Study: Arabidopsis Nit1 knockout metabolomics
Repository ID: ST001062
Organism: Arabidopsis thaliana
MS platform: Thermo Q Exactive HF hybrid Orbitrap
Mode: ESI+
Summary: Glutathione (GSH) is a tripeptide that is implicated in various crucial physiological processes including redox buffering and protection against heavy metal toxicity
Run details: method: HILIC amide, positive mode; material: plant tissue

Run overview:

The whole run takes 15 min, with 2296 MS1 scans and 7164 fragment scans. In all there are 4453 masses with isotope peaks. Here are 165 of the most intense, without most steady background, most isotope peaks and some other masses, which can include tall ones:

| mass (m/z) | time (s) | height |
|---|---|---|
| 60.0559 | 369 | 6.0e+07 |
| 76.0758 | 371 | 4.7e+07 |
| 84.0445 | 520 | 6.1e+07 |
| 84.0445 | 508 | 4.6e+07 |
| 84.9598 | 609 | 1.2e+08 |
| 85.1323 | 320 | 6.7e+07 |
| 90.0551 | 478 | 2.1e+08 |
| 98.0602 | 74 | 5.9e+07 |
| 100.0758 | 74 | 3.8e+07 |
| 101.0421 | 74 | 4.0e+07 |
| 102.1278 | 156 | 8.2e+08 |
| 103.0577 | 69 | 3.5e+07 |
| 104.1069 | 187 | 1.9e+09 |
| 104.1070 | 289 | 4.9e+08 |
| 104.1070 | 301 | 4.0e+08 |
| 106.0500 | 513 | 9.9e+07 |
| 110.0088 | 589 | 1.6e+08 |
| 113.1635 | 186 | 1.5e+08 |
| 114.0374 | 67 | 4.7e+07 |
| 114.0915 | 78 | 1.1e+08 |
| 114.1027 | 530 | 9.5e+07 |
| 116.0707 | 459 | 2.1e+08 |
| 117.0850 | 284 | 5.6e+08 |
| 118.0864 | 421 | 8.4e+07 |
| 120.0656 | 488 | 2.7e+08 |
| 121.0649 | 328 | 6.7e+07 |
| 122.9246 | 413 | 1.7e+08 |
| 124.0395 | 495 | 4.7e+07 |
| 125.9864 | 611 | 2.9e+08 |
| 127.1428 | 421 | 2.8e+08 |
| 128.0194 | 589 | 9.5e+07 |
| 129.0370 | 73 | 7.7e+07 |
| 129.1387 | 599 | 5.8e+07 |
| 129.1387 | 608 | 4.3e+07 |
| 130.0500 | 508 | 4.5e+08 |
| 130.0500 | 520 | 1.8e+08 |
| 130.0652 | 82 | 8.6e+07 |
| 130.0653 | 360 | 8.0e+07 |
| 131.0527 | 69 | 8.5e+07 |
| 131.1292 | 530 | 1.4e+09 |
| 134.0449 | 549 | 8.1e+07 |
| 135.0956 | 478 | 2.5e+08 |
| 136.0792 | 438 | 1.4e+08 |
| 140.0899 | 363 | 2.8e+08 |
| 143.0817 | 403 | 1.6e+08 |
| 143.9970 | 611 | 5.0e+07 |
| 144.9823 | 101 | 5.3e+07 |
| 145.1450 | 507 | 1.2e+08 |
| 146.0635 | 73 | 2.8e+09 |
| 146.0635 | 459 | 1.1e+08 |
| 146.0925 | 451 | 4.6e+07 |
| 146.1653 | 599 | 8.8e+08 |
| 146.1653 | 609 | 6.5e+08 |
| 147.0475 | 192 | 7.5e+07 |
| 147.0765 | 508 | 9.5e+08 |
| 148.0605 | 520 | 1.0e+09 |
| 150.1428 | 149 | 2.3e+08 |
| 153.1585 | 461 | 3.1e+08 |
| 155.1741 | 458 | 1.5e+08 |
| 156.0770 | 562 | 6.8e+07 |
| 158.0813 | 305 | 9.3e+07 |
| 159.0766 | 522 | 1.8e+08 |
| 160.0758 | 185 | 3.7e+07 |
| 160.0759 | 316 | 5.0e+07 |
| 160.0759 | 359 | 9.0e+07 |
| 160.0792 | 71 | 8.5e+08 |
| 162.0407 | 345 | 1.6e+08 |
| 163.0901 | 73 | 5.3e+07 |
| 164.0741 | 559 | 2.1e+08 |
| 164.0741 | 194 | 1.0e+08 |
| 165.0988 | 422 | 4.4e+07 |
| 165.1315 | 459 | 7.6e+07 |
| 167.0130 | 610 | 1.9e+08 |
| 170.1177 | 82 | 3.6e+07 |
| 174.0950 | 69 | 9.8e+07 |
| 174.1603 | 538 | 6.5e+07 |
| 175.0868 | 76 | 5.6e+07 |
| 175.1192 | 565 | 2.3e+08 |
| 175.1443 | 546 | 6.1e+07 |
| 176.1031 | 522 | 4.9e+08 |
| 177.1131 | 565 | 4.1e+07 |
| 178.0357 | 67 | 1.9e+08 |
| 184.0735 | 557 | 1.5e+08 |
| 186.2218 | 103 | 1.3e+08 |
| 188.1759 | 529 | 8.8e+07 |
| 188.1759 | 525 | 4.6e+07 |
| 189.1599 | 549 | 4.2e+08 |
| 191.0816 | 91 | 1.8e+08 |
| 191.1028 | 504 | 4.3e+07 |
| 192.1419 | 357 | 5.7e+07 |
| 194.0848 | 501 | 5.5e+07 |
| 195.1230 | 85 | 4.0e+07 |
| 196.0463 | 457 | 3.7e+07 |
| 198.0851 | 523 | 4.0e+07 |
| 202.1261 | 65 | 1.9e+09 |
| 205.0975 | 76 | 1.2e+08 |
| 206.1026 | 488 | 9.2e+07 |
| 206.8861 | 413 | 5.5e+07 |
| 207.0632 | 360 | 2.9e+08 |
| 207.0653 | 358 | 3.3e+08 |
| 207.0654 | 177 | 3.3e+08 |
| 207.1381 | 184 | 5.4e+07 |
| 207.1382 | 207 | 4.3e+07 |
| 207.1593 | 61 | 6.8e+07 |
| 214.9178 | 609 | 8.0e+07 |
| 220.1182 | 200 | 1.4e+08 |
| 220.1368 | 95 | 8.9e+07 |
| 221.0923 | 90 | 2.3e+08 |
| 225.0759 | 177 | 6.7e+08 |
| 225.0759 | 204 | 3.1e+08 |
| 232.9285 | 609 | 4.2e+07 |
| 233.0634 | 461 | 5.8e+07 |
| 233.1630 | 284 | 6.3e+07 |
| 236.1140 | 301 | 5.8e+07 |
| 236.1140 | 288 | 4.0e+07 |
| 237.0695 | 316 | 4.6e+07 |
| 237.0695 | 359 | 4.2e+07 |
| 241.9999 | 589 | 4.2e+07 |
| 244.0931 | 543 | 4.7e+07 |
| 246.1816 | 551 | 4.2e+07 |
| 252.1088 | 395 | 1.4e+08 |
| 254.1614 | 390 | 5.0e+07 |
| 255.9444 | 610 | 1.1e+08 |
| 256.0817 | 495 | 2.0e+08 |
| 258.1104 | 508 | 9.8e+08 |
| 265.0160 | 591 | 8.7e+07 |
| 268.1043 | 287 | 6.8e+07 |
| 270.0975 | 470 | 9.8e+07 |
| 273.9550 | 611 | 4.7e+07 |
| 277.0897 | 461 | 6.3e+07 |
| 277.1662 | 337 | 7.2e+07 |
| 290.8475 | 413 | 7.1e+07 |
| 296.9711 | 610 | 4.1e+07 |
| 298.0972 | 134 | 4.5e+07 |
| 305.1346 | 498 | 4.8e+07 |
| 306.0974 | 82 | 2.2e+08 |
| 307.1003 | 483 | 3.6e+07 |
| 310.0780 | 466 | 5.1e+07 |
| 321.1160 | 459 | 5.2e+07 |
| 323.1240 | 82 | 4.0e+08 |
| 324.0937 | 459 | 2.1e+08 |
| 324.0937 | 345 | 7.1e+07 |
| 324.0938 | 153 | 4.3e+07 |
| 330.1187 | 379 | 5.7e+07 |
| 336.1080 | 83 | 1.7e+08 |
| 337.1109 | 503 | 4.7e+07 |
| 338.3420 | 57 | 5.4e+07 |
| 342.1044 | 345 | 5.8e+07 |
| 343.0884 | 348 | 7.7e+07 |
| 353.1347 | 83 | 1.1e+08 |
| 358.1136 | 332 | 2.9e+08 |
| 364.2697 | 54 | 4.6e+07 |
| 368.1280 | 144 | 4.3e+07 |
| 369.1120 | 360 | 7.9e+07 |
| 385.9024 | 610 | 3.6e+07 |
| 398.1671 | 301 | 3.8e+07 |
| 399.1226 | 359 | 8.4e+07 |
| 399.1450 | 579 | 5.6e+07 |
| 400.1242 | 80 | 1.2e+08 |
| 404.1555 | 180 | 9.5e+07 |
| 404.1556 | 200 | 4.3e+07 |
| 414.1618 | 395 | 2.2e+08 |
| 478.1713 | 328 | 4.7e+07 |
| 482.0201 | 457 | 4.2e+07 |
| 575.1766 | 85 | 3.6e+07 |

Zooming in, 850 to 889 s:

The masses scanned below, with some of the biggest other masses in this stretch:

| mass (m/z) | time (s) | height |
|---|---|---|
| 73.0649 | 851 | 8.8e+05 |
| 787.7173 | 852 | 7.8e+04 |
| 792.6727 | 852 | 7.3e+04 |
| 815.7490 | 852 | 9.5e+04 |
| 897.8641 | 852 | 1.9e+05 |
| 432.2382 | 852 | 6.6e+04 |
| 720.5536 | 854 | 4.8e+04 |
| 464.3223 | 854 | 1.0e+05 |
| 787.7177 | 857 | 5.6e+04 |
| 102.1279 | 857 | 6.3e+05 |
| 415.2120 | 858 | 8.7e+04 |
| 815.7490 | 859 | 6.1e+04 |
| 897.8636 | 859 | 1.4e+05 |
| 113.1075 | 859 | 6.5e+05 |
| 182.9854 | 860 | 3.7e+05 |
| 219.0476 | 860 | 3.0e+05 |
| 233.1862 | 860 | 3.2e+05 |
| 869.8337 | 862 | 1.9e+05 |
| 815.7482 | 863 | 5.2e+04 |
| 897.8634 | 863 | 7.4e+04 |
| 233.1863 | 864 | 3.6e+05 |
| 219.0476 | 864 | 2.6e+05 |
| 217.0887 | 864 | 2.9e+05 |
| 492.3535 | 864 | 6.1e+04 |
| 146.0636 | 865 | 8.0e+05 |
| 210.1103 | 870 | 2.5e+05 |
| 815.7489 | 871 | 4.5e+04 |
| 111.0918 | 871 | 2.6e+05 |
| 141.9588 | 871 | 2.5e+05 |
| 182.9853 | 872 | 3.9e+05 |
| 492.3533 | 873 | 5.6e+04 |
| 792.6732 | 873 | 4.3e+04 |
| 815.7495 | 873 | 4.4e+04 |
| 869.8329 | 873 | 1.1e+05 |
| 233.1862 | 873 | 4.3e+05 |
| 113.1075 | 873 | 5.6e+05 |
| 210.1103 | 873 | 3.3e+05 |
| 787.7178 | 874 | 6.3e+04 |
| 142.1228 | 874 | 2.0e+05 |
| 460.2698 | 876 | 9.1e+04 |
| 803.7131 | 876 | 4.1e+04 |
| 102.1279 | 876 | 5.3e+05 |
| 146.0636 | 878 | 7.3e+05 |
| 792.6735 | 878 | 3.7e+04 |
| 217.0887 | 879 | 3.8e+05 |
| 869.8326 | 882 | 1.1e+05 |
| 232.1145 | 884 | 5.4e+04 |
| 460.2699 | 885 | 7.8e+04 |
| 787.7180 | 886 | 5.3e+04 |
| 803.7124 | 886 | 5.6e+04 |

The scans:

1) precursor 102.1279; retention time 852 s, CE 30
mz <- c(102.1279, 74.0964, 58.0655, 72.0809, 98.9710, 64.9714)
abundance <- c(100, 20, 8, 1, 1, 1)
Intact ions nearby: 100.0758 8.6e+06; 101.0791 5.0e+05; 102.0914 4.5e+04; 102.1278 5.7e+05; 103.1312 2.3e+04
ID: Likely formula C6H15N ([M+H]+, ion C6H16N+). (p = 0.91). Likely class: Organonitrogen compounds.
Peak assignments:
58.0655 = C3H8N+ (C3H8 lost)
72.0809 = C4H10N+ (C2H6 lost)
74.0964 = C4H12N+ (C2H4 lost)
102.1279 = C6H16N+ (precursor)
Chance of each structure for C6H15N [M+H]+:
Triethylamine, CCN(CC)CC (0.45)
other (0.55)

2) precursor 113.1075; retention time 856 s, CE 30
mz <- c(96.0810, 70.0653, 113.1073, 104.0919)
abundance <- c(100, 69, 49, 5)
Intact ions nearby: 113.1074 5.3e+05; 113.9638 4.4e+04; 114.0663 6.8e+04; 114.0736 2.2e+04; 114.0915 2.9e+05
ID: Likely formula C6H12N2 ([M+H]+, ion C6H13N2+). (p = 0.88).
Peak assignments:
70.0653 = C4H8N+ (C2H5N lost)
96.0810 = C6H10N+ (NH3 lost)
113.1073 = C6H13N2+ (precursor)

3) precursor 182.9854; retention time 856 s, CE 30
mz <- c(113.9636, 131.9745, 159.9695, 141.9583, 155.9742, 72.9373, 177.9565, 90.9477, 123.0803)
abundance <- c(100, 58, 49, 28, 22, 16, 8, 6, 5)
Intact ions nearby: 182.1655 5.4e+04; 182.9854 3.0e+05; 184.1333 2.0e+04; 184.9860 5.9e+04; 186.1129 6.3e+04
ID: Likely inorganic or metal-containing ion. (p = 0.80)

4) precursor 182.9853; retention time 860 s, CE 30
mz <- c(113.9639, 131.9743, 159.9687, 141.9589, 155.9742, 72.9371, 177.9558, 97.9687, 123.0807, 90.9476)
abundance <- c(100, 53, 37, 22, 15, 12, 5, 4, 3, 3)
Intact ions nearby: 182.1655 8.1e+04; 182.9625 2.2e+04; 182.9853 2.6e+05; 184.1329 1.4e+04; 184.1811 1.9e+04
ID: Likely inorganic or metal-containing ion. (p = 0.80)

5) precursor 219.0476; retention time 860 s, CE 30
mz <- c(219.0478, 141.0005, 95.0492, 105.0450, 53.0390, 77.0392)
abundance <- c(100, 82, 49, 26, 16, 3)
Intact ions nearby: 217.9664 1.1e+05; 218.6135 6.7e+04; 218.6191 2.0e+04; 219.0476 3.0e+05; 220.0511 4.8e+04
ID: [M+H]+ of C12H10O2S, probably Diphenylsulfone, O=S(=O)(c1ccccc1)c1ccccc1. (p = 0.90). Likely class: Benzene and substituted derivatives.
Peak assignments:
53.0390 = C4H5+
95.0492 = C6H7O+
141.0005 = C6H5O2S+ (*S(=O)(=O)c1ccccc1)
219.0478 = C12H11O2S+ (precursor)
Chance of each structure for C12H10O2S [M+H]+:
Diphenylsulfone, O=S(=O)(c1ccccc1)c1ccccc1 (0.90)
other (0.10)

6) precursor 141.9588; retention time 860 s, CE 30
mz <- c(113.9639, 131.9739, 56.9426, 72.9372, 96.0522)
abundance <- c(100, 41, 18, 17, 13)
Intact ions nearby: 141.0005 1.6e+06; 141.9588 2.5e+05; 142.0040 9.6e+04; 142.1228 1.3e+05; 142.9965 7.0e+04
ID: Likely inorganic or metal-containing ion. (p = 0.65)

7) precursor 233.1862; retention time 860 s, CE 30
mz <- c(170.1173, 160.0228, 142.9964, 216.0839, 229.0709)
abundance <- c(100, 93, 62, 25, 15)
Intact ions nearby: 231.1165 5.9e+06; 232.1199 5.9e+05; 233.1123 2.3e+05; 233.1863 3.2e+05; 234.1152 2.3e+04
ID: Ion formula probably C11H25N2O3+. Much of the strong signal is not assigned to this ion.

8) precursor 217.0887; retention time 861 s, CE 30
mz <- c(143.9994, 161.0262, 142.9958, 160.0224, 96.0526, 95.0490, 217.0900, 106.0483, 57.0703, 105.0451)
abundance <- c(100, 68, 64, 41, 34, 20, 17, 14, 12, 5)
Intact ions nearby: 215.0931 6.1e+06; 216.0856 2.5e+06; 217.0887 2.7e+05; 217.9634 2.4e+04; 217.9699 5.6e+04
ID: Likely magnesium adduct ion: MgC4H16N3O4Na+. (p = 0.55)

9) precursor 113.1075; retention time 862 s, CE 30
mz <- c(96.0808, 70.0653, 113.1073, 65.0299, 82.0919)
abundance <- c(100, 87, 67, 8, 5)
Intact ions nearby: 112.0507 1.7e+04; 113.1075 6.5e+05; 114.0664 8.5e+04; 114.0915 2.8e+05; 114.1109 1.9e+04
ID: Likely formula C6H12N2 ([M+H]+, ion C6H13N2+). (p = 0.90).
Peak assignments:
70.0653 = C4H8N+ (C2H5N lost)
96.0808 = C6H10N+ (NH3 lost)
113.1073 = C6H13N2+ (precursor)

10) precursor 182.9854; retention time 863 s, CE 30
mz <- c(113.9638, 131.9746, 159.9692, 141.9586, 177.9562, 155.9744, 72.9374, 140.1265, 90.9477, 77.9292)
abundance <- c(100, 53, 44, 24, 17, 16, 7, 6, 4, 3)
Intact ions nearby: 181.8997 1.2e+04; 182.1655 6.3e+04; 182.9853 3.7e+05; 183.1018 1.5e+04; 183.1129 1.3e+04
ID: Likely inorganic or metal-containing ion. (p = 0.80)

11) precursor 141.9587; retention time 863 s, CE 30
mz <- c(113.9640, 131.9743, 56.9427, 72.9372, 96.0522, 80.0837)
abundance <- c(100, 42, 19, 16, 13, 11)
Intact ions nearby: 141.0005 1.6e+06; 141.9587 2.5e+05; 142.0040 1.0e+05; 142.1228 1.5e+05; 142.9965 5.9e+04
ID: Likely inorganic or metal-containing ion. (p = 0.80) The spectrum may be mixed.

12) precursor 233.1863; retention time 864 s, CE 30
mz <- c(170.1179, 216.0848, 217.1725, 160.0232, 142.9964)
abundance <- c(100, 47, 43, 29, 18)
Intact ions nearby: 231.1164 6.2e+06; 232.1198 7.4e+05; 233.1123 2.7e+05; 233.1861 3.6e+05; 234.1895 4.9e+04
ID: Ion formula probably C11H25N2O3+. Much of the strong signal is not assigned to this ion.

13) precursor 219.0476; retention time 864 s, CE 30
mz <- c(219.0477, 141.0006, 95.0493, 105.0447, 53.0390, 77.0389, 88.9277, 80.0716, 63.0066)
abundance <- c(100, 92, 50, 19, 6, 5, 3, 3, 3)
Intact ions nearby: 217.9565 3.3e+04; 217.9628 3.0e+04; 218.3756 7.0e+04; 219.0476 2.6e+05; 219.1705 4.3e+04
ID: [M+H]+ of C12H10O2S, probably Diphenylsulfone, O=S(=O)(c1ccccc1)c1ccccc1. (p = 0.90). Likely class: Benzene and substituted derivatives.
Peak assignments:
53.0390 = C4H5+
77.0389 = C6H5+ phenyl
95.0493 = C6H7O+
141.0006 = C6H5O2S+ (*S(=O)(=O)c1ccccc1)
219.0477 = C12H11O2S+ (precursor)
Chance of each structure for C12H10O2S [M+H]+:
Diphenylsulfone, O=S(=O)(c1ccccc1)c1ccccc1 (0.90)
other (0.10)

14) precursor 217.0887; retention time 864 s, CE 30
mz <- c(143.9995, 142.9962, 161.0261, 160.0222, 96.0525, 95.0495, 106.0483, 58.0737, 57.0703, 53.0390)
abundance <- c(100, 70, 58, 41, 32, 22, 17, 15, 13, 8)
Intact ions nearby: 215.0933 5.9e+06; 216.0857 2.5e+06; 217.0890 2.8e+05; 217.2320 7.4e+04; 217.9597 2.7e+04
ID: Likely magnesium adduct ion: MgC4H16N3O4Na+. (p = 0.55)

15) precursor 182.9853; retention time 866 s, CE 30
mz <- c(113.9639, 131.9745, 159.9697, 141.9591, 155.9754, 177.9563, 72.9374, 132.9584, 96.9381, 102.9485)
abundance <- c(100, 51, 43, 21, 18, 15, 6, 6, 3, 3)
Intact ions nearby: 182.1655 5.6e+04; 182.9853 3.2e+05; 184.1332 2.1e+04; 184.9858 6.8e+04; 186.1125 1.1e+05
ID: Likely inorganic or metal-containing ion. (p = 0.80)

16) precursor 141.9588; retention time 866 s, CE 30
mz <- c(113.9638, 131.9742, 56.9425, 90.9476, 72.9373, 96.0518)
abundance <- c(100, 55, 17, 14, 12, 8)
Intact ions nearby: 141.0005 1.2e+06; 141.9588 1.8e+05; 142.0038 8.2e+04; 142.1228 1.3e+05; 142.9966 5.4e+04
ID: Likely inorganic or metal-containing ion. (p = 0.80) The spectrum may be mixed.

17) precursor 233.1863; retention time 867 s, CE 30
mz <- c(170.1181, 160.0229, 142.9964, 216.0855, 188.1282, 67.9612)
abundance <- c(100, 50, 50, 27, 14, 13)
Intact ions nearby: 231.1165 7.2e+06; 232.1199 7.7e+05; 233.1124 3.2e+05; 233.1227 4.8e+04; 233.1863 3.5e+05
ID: Ion formula probably C11H25N2O3+. Much of the strong signal is not assigned to this ion. The spectrum may be mixed.

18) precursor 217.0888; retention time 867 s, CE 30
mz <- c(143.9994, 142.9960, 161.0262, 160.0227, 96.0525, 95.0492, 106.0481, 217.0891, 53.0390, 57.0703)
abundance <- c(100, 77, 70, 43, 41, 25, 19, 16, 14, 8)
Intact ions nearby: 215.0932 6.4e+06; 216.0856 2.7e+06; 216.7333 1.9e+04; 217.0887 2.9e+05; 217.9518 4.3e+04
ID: Likely magnesium adduct ion: MgC4H16N3O4Na+. (p = 0.55)

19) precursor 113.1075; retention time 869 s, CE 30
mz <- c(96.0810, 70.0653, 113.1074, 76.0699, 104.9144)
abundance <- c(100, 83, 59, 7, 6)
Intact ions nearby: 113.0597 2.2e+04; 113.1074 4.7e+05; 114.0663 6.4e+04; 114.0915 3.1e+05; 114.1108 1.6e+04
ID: Likely formula C6H12N2 ([M+H]+, ion C6H13N2+). (p = 0.88).
Peak assignments:
70.0653 = C4H8N+ (C2H5N lost)
96.0810 = C6H10N+ (NH3 lost)
113.1074 = C6H13N2+ (precursor)

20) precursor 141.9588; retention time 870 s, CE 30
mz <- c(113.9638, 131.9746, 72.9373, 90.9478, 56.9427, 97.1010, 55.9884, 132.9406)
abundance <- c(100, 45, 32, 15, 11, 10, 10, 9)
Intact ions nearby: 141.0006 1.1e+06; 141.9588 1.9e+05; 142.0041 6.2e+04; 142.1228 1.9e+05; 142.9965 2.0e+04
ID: Likely inorganic or metal-containing ion. (p = 0.80) The spectrum may be mixed.

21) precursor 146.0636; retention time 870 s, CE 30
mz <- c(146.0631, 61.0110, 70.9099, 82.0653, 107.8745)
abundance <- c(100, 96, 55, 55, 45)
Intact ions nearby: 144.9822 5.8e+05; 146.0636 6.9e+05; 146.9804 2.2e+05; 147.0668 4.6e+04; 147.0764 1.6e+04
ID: Likely formula C6H11NOS ([M+H]+, ion C6H12NOS+). (p = 0.74).
Peak assignments:
61.0110 = C2H5S+ (C4H7NO lost)
82.0653 = C5H8N+ (CH4OS lost)
146.0631 = C6H12NOS+ (precursor)
Chance of each structure for C6H11NOS [M+H]+:
5-methylsulfinylpentyl nitrile, C[S+]([O-])CCCCC#N (0.37)
other (0.63)

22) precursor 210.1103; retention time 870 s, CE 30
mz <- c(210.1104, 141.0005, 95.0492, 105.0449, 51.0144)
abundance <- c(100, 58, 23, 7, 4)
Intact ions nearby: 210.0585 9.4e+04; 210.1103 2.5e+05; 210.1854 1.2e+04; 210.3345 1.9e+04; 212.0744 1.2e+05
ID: The ion is C9H17NNaO3+. This ion alone may not settle the call.

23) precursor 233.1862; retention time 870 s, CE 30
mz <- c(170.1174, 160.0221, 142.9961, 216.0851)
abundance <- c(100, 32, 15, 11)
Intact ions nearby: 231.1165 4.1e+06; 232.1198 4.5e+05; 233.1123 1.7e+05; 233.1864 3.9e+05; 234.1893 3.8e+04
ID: Ion formula probably C11H25N2O3+. (p = 0.72).
Peak assignments:
170.1174 = C9H16NO2+
Chance of each structure for C11H21NO3 [M+NH4]+:
Ethyl 3-(N-butylacetamido)propionate, CCCCN(CCC(=O)OCC)C(C)=O (0.18)
other (0.82)

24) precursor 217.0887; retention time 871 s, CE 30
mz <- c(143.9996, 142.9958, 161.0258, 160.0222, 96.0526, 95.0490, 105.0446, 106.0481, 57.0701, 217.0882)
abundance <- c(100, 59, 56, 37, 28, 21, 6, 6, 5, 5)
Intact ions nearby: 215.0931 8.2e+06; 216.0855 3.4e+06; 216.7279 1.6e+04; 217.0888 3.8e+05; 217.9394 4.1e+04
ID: Likely magnesium adduct ion: MgC4H16N3O4Na+. (p = 0.55)

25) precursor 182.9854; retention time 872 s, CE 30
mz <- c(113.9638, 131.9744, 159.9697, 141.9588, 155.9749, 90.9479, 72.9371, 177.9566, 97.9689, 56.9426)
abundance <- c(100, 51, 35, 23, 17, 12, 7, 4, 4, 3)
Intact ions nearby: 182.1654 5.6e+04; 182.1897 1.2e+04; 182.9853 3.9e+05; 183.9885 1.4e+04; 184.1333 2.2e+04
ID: Likely inorganic or metal-containing ion. (p = 0.80)

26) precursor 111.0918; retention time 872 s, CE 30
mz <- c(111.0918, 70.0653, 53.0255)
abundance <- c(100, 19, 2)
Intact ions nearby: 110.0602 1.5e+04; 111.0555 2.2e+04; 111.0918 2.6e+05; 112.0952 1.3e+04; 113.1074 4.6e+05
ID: The ion is C6H11N2+. A better scan would help confirm this. (p = 0.97).
Peak assignments:
70.0653 = C4H8N+ (C2H3N lost)
111.0918 = C6H11N2+ (precursor)

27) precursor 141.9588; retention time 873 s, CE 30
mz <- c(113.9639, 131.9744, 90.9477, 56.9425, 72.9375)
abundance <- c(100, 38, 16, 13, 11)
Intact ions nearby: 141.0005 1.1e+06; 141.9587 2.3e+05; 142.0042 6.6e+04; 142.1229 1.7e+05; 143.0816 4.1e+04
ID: Likely inorganic or metal-containing ion. (p = 0.65) The spectrum may be mixed.

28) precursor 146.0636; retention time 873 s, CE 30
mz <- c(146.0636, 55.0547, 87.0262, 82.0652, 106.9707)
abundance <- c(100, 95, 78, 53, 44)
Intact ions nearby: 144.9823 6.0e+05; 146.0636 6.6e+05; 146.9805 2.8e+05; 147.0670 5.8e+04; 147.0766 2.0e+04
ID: Likely formula C6H11NOS ([M+H]+, ion C6H12NOS+). (p = 0.72).
Peak assignments:
55.0547 = C4H7+ (C2H5NOS lost)
82.0652 = C5H8N+ (CH4OS lost)
87.0262 = C4H7S+ (C2H5NO lost)
146.0636 = C6H12NOS+ (precursor)
Chance of each structure for C6H11NOS [M+H]+:
5-methylsulfinylpentyl nitrile, C[S+]([O-])CCCCC#N (0.14)
2-(4-methyl-2,5-dihydro-1,3-thiazol-5-yl)ethanol, CC1=NCSC1CCO (0.03)
other (0.83)

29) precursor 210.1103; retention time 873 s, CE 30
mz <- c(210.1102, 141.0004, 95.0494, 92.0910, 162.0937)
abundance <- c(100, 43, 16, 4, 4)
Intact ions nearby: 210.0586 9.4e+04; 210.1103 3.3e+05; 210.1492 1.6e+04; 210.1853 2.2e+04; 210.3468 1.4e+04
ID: The ion is C9H17NNaO3+. This ion alone may not settle the call.

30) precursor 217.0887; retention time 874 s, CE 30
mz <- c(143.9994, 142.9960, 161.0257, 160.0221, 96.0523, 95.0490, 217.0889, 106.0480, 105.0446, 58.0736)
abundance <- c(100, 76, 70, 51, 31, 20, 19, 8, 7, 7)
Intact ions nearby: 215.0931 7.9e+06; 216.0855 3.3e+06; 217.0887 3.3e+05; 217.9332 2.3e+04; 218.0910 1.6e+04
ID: Likely magnesium adduct ion: MgC4H16N3O4Na+. (p = 0.55)

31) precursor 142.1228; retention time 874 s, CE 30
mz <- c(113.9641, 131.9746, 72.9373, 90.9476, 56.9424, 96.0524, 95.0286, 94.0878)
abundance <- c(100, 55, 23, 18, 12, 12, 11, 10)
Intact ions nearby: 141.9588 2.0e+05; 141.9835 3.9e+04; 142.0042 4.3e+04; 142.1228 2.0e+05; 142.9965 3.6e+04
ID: The ion is C8H16NO+. Possibly formed in the source. Much of the strong signal is not assigned to this ion. The spectrum may be mixed.

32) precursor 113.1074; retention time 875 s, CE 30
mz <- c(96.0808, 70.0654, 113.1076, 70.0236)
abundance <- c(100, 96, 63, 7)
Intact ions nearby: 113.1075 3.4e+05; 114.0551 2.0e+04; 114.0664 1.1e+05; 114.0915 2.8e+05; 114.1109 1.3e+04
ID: Likely formula C6H12N2 ([M+H]+, ion C6H13N2+). (p = 0.88).
Peak assignments:
70.0654 = C4H8N+ (C2H5N lost)
96.0808 = C6H10N+ (NH3 lost)
113.1076 = C6H13N2+ (precursor)

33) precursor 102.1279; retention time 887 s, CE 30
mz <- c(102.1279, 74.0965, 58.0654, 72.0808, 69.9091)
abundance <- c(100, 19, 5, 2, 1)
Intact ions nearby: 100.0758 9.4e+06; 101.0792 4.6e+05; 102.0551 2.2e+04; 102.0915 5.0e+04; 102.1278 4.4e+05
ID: Likely formula C6H15N ([M+H]+, ion C6H16N+). (p = 0.92). Likely class: Organonitrogen compounds.
Peak assignments:
58.0654 = C3H8N+ (C3H8 lost)
72.0808 = C4H10N+ (C2H6 lost)
74.0965 = C4H12N+ (C2H4 lost)
102.1279 = C6H16N+ (precursor)
Chance of each structure for C6H15N [M+H]+:
Triethylamine, CCN(CC)CC (0.45)
other (0.55)

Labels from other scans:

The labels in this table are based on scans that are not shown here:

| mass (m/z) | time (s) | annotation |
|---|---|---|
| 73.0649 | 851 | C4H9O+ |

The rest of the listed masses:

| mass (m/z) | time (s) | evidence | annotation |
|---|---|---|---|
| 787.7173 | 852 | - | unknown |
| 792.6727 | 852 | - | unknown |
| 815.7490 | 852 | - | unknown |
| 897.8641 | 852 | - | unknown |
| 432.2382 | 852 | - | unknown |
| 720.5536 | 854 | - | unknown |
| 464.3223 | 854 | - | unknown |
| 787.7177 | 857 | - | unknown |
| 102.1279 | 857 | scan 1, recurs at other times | probably C6H15N [M+H]+ (perhaps background, or a peak's tail) |
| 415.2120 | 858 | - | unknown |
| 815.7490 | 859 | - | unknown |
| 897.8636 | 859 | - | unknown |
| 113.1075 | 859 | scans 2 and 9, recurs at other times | probably C6H12N2 [M+H]+ (perhaps background, or a peak's tail) |
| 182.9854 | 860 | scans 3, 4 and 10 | probably an inorganic or metal-containing ion |
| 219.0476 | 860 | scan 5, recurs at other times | likely Diphenylsulfone, C12H10O2S [M+H]+, usually a lab contaminant (perhaps background, or a peak's tail) |
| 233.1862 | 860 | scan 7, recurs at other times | tentatively C11H25N2O3+ (the spectrum may be mixed) (perhaps background, or a peak's tail) |
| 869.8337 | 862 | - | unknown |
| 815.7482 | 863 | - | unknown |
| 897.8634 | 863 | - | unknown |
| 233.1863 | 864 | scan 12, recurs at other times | tentatively C11H25N2O3+ (the spectrum may be mixed) (perhaps background, or a peak's tail) |
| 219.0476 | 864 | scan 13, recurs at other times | likely Diphenylsulfone, C12H10O2S [M+H]+, usually a lab contaminant (perhaps background, or a peak's tail) |
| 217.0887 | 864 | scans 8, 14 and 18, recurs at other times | probably a magnesium adduct ion (perhaps background, or a peak's tail) |
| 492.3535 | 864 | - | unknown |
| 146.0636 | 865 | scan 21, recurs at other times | probably C6H11NOS [M+H]+ (perhaps background, or a peak's tail) |
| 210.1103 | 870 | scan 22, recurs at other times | probably C9H17NNaO3+ (perhaps background, or a peak's tail) |
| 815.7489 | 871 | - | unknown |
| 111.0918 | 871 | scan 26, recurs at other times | probably C6H11N2+ (perhaps background, or a peak's tail) |
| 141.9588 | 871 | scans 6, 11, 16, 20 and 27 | probably an inorganic or metal-containing ion |
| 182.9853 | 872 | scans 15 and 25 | probably an inorganic or metal-containing ion |
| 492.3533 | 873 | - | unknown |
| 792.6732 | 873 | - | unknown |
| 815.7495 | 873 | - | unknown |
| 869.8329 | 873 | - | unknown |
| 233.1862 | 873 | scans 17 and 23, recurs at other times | tentatively C11H25N2O3+ (the spectrum may be mixed) (perhaps background, or a peak's tail) |
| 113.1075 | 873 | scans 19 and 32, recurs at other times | probably C6H12N2 [M+H]+ (perhaps background, or a peak's tail) |
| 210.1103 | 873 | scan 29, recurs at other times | probably C9H17NNaO3+ (perhaps background, or a peak's tail) |
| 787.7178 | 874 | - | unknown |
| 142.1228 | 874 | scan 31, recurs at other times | probably C8H16NO+ (the spectrum may be mixed) (perhaps background, or a peak's tail) |
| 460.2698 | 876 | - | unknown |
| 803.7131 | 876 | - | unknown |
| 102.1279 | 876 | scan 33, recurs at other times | probably C6H15N [M+H]+ (perhaps background, or a peak's tail) |
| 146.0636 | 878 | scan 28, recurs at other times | probably C6H11NOS [M+H]+ (perhaps background, or a peak's tail) |
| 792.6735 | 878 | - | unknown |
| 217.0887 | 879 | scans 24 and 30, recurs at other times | probably a magnesium adduct ion (perhaps background, or a peak's tail) |
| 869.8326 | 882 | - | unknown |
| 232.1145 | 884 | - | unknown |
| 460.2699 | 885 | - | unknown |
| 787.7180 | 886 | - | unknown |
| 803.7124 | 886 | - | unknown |